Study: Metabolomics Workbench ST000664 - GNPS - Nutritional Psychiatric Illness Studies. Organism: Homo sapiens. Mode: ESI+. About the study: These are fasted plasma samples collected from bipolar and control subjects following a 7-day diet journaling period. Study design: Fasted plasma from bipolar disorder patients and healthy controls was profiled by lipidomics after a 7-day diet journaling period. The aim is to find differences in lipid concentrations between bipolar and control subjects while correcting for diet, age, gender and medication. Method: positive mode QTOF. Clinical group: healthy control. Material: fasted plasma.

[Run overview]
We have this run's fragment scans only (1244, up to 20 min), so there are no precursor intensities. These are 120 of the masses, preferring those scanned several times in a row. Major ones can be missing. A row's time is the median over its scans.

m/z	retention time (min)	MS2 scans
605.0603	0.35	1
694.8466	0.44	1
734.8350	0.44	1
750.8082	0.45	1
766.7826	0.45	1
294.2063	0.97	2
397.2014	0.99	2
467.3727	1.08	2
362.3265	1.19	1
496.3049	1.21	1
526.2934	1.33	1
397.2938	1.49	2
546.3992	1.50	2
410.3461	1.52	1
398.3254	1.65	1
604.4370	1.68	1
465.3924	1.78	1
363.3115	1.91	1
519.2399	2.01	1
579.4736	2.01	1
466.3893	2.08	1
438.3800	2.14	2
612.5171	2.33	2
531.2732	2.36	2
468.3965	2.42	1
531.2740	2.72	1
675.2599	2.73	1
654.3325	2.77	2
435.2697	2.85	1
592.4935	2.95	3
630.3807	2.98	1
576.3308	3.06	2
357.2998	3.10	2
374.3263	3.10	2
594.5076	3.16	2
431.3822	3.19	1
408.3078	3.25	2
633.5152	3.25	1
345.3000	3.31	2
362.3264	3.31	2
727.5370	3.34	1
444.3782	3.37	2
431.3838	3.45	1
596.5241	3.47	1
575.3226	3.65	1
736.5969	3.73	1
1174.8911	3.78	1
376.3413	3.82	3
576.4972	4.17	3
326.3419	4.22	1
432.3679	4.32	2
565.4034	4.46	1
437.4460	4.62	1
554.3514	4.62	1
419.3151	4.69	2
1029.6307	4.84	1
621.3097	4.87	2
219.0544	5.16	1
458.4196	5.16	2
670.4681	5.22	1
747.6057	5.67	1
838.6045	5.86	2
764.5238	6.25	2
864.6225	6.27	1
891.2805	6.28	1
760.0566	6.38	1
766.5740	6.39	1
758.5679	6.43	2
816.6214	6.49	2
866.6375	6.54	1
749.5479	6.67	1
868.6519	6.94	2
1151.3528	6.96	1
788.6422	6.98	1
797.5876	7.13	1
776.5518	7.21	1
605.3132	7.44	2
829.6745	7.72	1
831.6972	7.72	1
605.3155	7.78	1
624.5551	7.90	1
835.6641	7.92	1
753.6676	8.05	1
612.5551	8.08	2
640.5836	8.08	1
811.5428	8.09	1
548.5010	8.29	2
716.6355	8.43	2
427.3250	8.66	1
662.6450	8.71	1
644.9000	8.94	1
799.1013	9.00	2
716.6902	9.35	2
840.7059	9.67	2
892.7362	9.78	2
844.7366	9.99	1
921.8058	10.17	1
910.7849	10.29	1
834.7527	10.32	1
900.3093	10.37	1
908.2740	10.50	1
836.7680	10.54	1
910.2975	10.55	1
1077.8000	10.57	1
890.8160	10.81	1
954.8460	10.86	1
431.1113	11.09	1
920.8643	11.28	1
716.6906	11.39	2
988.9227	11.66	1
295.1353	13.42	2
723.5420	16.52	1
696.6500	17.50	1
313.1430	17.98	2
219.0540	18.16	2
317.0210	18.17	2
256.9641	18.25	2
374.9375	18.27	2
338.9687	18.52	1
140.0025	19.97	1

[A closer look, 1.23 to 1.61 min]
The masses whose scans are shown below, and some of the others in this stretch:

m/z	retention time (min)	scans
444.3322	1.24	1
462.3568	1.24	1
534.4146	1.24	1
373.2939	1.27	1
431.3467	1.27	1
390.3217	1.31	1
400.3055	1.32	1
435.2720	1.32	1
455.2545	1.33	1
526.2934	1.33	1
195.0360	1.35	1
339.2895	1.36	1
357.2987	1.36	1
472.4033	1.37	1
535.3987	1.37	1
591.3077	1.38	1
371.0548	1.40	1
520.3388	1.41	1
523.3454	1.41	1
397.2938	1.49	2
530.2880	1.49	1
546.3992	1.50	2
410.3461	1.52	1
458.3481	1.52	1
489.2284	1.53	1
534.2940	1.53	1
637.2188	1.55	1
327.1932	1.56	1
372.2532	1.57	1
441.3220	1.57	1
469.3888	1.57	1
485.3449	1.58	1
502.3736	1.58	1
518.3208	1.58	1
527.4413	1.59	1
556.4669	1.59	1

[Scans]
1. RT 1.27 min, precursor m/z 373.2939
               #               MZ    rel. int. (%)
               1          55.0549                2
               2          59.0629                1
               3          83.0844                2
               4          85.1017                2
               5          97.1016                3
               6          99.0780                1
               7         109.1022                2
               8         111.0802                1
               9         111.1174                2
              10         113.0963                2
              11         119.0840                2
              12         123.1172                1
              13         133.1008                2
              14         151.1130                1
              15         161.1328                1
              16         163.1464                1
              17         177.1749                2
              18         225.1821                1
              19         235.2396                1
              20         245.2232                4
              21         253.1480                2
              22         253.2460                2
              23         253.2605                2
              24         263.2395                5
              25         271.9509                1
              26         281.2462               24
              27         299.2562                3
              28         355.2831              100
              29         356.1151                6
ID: A weak lead: MG 18:1;O, C21H40O5, [M+H]+.
Fragment ions:
  355.2831 C21H39O4+ (loss of H2O)
  281.2462 C18H33O2+ (loss of C3H8O3)
  263.2395 C18H31O+

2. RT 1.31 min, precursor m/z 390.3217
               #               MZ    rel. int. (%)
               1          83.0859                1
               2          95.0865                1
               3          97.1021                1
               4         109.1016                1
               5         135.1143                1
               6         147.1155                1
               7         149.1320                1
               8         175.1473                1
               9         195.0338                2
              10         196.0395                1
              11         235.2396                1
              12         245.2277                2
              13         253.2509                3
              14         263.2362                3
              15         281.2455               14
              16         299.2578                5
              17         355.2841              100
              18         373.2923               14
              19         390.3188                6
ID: Appears at about the same time as scan 1, and together they fit one molecule, C21H40O5, as [M+H]+ there and [M+NH4]+ here. That would make the ion C21H44NO5+.
Fragment ions:
  390.3188 C21H44NO5+ precursor
  355.2841 C21H39O4+ (loss of H2O + NH3)
  299.2578 C18H35O3+ (loss of C3H9NO2)

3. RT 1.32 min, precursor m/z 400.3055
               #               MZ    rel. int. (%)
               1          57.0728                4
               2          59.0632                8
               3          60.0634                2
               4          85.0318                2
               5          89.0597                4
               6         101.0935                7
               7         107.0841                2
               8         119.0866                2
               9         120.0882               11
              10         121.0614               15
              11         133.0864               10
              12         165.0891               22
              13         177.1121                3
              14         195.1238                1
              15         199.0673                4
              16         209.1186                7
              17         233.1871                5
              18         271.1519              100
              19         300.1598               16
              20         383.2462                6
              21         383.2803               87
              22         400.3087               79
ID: The ion is C22H42NO5+. A better scan would help confirm this.

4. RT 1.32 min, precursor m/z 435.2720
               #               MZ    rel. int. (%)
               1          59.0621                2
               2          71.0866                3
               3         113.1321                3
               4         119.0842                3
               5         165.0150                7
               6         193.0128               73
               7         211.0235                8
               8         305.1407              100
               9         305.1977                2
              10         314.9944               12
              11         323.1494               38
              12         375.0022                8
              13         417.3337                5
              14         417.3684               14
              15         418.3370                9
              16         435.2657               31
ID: C25H39O6+; most likely C25H38O6 as [M+H]+. No structure assigned. Likely class: Benzene and substituted derivatives.
Ranked candidates for C25H38O6 [M+H]+:
  2,5-bis(octoxycarbonyl)benzoic acid, CCCCCCCCOC(=O)c1ccc(C(=O)OCCCCCCCC)c(C(=O)O)c1 (10%)
  2,5-bis(2-ethylhexoxycarbonyl)benzoic acid, CCCCC(CC)COC(=O)c1ccc(C(=O)OCC(CC)CCCC)c(C(=O)O)c1 (9%)
  2,4-Di-(2-ethylhexyl) trimellitate, CCCCC(CC)COC(=O)c1ccc(C(=O)O)c(C(=O)OCC(CC)CCCC)c1 (6%)
  3,4-bis(2-ethylhexoxycarbonyl)benzoic acid, CCCCC(CC)COC(=O)c1ccc(C(=O)O)cc1C(=O)OCC(CC)CCCC (3%)
  other (72%)
Fragment ions:
  323.1494 C17H23O6+
  305.1407 C17H21O5+
  211.0235 C9H7O6+
  193.0128 C9H5O5+

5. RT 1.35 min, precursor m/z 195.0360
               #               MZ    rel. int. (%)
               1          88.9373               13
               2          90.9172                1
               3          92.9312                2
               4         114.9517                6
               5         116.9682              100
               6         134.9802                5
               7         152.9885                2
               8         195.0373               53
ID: Reads as inorganic or metal-containing ion.

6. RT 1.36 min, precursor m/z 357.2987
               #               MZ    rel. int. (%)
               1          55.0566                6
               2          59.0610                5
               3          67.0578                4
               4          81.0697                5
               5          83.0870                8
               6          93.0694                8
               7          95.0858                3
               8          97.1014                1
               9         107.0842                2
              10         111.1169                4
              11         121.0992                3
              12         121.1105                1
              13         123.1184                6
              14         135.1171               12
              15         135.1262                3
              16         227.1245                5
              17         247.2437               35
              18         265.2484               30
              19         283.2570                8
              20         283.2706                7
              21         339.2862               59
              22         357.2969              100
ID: By mass alone: 135.1171 C10H15+, 111.1169 C8H15+, 81.0697 C6H9+, 59.0610 C2H7N2+. Formula: undetermined. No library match.

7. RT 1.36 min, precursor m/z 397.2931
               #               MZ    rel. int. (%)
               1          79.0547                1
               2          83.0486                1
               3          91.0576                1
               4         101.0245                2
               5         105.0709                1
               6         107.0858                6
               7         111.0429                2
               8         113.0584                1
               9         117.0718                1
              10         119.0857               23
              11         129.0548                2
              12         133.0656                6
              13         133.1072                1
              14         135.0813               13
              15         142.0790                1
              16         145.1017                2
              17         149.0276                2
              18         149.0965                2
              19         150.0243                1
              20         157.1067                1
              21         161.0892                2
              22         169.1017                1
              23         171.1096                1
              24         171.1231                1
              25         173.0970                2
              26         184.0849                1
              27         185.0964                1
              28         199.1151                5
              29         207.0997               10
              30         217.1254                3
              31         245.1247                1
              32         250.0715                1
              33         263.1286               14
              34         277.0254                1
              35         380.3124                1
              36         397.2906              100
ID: A weak lead: MG 18:0;O, C21H42O5, [M+Na]+. This ion alone may not settle the call.
Fragment ions:
  397.2906 C21H42NaO5+ precursor
  149.0965 C10H13O+
  145.1017 C11H13+
  135.0813 C9H11O+
  133.0656 C9H9O+
  129.0548 C6H9O3+
  119.0857 C9H11+
  111.0429 C4H8NaO2+
  107.0858 C8H11+
  105.0709 C8H9+
  101.0245 C4H5O3+

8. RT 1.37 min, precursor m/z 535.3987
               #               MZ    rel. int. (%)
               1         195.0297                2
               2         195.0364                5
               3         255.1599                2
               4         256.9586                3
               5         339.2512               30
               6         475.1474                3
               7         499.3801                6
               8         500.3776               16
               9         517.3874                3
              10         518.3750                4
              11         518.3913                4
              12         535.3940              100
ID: Tentative composition C30H56NaO6+. This ion alone may not settle the call.
Fragment ions:
  535.3940 C30H56NaO6+ precursor
  517.3874 C30H54NaO5+ (loss of H2O)
  339.2512 C18H36NaO4+
  255.1599 C14H23O4+

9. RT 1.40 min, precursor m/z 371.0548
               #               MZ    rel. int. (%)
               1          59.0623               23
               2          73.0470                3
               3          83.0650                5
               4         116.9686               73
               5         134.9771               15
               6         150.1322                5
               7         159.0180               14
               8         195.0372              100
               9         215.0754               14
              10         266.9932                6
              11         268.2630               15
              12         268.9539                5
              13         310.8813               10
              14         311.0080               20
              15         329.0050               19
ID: Reads as metal adduct ion.

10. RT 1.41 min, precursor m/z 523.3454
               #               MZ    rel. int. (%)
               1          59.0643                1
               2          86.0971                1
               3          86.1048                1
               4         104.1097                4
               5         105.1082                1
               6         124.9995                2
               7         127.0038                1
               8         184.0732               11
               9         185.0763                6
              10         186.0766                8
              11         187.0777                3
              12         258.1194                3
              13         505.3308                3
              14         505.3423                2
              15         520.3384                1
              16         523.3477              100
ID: Tentative composition C25H52N2O7P+. A better scan would help confirm this.
Fragment ions:
  523.3477 C25H52N2O7P+ precursor
  505.3423 C25H50N2O6P+ (loss of H2O)
  186.0766 C8H12NO4+
  184.0732 C5H15NO4P+
  127.0038 C5H3O4+
  86.0971 C5H12N+

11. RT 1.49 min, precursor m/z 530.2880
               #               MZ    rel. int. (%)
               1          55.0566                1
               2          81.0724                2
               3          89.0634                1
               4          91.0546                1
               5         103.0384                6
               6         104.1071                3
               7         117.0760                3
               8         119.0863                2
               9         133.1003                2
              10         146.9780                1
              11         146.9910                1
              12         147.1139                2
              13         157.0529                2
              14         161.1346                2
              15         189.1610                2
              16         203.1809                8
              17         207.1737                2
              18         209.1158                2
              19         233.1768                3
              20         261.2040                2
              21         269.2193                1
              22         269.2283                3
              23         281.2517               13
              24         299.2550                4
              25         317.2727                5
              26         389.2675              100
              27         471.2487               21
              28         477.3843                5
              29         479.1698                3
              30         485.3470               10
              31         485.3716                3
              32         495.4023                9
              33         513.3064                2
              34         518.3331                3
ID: Tentative composition C26H45NO8P+.
Fragment ions:
  471.2487 C24H40O7P+ (loss of C2H5NO)
  389.2675 C24H37O4+
  203.1809 C15H23+
  103.0384 C4H7O3+

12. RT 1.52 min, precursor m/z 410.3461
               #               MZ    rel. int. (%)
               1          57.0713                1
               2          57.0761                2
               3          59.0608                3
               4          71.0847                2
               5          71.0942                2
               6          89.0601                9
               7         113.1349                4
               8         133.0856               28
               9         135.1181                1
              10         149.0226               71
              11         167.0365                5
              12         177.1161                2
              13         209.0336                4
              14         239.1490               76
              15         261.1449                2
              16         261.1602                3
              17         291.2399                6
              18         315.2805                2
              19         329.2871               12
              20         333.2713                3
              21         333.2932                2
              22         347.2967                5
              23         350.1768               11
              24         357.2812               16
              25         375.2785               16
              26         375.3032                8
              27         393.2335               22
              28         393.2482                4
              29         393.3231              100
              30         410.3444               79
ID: Mass differences fit NH3 to 393.3231. By mass alone: 89.0601 C4H9O2+. Formula: undetermined. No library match.

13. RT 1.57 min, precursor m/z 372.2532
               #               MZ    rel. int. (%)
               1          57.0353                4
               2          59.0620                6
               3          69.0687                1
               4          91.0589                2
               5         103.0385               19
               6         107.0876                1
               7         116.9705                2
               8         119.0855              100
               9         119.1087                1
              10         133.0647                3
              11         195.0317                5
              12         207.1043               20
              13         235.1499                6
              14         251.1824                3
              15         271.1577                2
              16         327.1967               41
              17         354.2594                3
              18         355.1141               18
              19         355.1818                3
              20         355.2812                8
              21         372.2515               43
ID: Mass differences fit C2H7N to 327.1967. By mass alone: 119.0855 C9H11+, 103.0385 C4H7O3+. Formula: undetermined. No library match.

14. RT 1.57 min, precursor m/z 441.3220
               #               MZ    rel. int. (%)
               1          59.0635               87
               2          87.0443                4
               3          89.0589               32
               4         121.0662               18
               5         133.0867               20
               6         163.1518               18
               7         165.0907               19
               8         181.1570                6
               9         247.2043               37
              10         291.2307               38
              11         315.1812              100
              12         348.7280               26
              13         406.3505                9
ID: By mass alone: 133.0867 C6H13O3+, 121.0662 C8H9O+, 89.0589 C4H9O2+. Possible markers: 133.0867 (polyethylene glycol unit), 89.0589 (polyethylene glycol unit). Formula: undetermined. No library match.

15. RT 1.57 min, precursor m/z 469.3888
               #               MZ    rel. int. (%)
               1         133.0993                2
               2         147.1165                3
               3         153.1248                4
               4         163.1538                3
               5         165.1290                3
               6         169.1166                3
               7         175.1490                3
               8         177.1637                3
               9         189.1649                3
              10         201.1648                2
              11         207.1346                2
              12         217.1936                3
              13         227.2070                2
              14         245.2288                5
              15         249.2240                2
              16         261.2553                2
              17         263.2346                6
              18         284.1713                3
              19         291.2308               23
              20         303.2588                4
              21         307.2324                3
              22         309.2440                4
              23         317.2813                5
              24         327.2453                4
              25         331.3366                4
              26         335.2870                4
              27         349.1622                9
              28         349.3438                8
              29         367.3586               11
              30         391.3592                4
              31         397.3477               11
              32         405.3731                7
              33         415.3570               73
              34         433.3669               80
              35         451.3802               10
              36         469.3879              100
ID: C28H53O5+; most likely C28H52O5 as [M+H]+. No structure assigned.
Fragment ions:
  469.3879 C28H53O5+ precursor
  451.3802 C28H51O4+ (loss of H2O)
  433.3669 C28H49O3+ (loss of 2 H2O)
  415.3570 C28H47O2+ (loss of 3 H2O)
  405.3731 C27H49O2+ (loss of CH2O2 + H2O)
  397.3477 C28H45O+
  391.3592 C26H47O2+ (loss of C2H6O3)
  367.3586 C24H47O2+
  331.3366 C24H43+
  309.2440 C19H33O3+
  175.1490 C13H19+

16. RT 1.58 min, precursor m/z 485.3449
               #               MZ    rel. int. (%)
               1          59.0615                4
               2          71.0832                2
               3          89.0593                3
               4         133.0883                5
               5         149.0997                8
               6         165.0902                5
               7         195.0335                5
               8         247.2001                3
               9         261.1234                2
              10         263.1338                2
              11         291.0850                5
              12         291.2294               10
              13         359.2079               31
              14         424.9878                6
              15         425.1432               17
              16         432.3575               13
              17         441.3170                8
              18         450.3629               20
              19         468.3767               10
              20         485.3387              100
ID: By mass alone: 89.0593 C4H9O2+, 59.0615 C2H7N2+. Formula: undetermined. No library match.

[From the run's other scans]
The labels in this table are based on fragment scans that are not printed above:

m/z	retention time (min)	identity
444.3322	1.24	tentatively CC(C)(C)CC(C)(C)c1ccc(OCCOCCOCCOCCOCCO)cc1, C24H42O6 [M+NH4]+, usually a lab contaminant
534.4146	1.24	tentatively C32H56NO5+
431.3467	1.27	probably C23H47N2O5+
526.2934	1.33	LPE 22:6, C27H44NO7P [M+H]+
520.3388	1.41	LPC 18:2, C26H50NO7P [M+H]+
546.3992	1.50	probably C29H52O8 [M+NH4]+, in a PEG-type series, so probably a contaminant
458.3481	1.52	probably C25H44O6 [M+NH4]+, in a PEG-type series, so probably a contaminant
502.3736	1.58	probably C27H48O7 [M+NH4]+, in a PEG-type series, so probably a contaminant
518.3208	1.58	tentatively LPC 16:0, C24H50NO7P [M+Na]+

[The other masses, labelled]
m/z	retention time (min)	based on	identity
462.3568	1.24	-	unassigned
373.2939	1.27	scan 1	tentatively MG 18:1;O, C21H40O5 [M+H]+
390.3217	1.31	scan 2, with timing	probably [M+NH4]+ of the molecule that gives 373.2939 (tentatively MG 18:1;O)
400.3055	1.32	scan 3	probably C22H42NO5+
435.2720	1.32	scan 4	probably C25H38O6 [M+H]+
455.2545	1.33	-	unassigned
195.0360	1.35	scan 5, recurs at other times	probably an inorganic or metal-containing ion (perhaps background, or a peak's tail)
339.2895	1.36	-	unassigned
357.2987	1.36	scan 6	unassigned
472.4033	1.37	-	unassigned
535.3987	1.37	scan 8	tentatively C30H56NaO6+
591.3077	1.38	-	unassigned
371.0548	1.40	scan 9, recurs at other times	probably a metal adduct ion (perhaps background, or a peak's tail)
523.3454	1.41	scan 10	tentatively C25H52N2O7P+
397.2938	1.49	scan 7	tentatively MG 18:0;O, C21H42O5 [M+Na]+
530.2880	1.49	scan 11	tentatively C26H45NO8P+
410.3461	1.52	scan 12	unassigned
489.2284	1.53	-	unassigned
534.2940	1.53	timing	probably [M+K]+ of the molecule that gives 518.3208 (tentatively LPC 16:0)
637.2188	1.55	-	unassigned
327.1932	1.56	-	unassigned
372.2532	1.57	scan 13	unassigned
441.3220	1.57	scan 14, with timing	probably [M+H]+ of the molecule that gives 458.3481 (C25H44O6), in a PEG-type series, so probably a contaminant
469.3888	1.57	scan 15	probably C28H52O5 [M+H]+
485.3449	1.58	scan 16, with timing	probably [M+H]+ of the molecule that gives 502.3736 (C27H48O7), in a PEG-type series, so probably a contaminant
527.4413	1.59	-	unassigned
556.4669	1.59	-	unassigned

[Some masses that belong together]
- At 1.27 min, 2 masses probably come from one molecule, tentatively MG 18:1;O (C21H40O5): 373.2939 [M+H]+ and 390.3217 [M+NH4]+.
- At 1.52 min, 2 masses probably come from one molecule, C25H44O6, in a PEG-type series, so probably a contaminant: 458.3481 [M+NH4]+ and 441.3220 [M+H]+.
- At 1.58 min, 2 masses probably come from one molecule, C27H48O7, in a PEG-type series, so probably a contaminant: 502.3736 [M+NH4]+ and 485.3449 [M+H]+.
- At 1.58 min, 2 masses probably come from one molecule, tentatively LPC 16:0 (C24H50NO7P): 518.3208 [M+Na]+ and 534.2940 [M+K]+.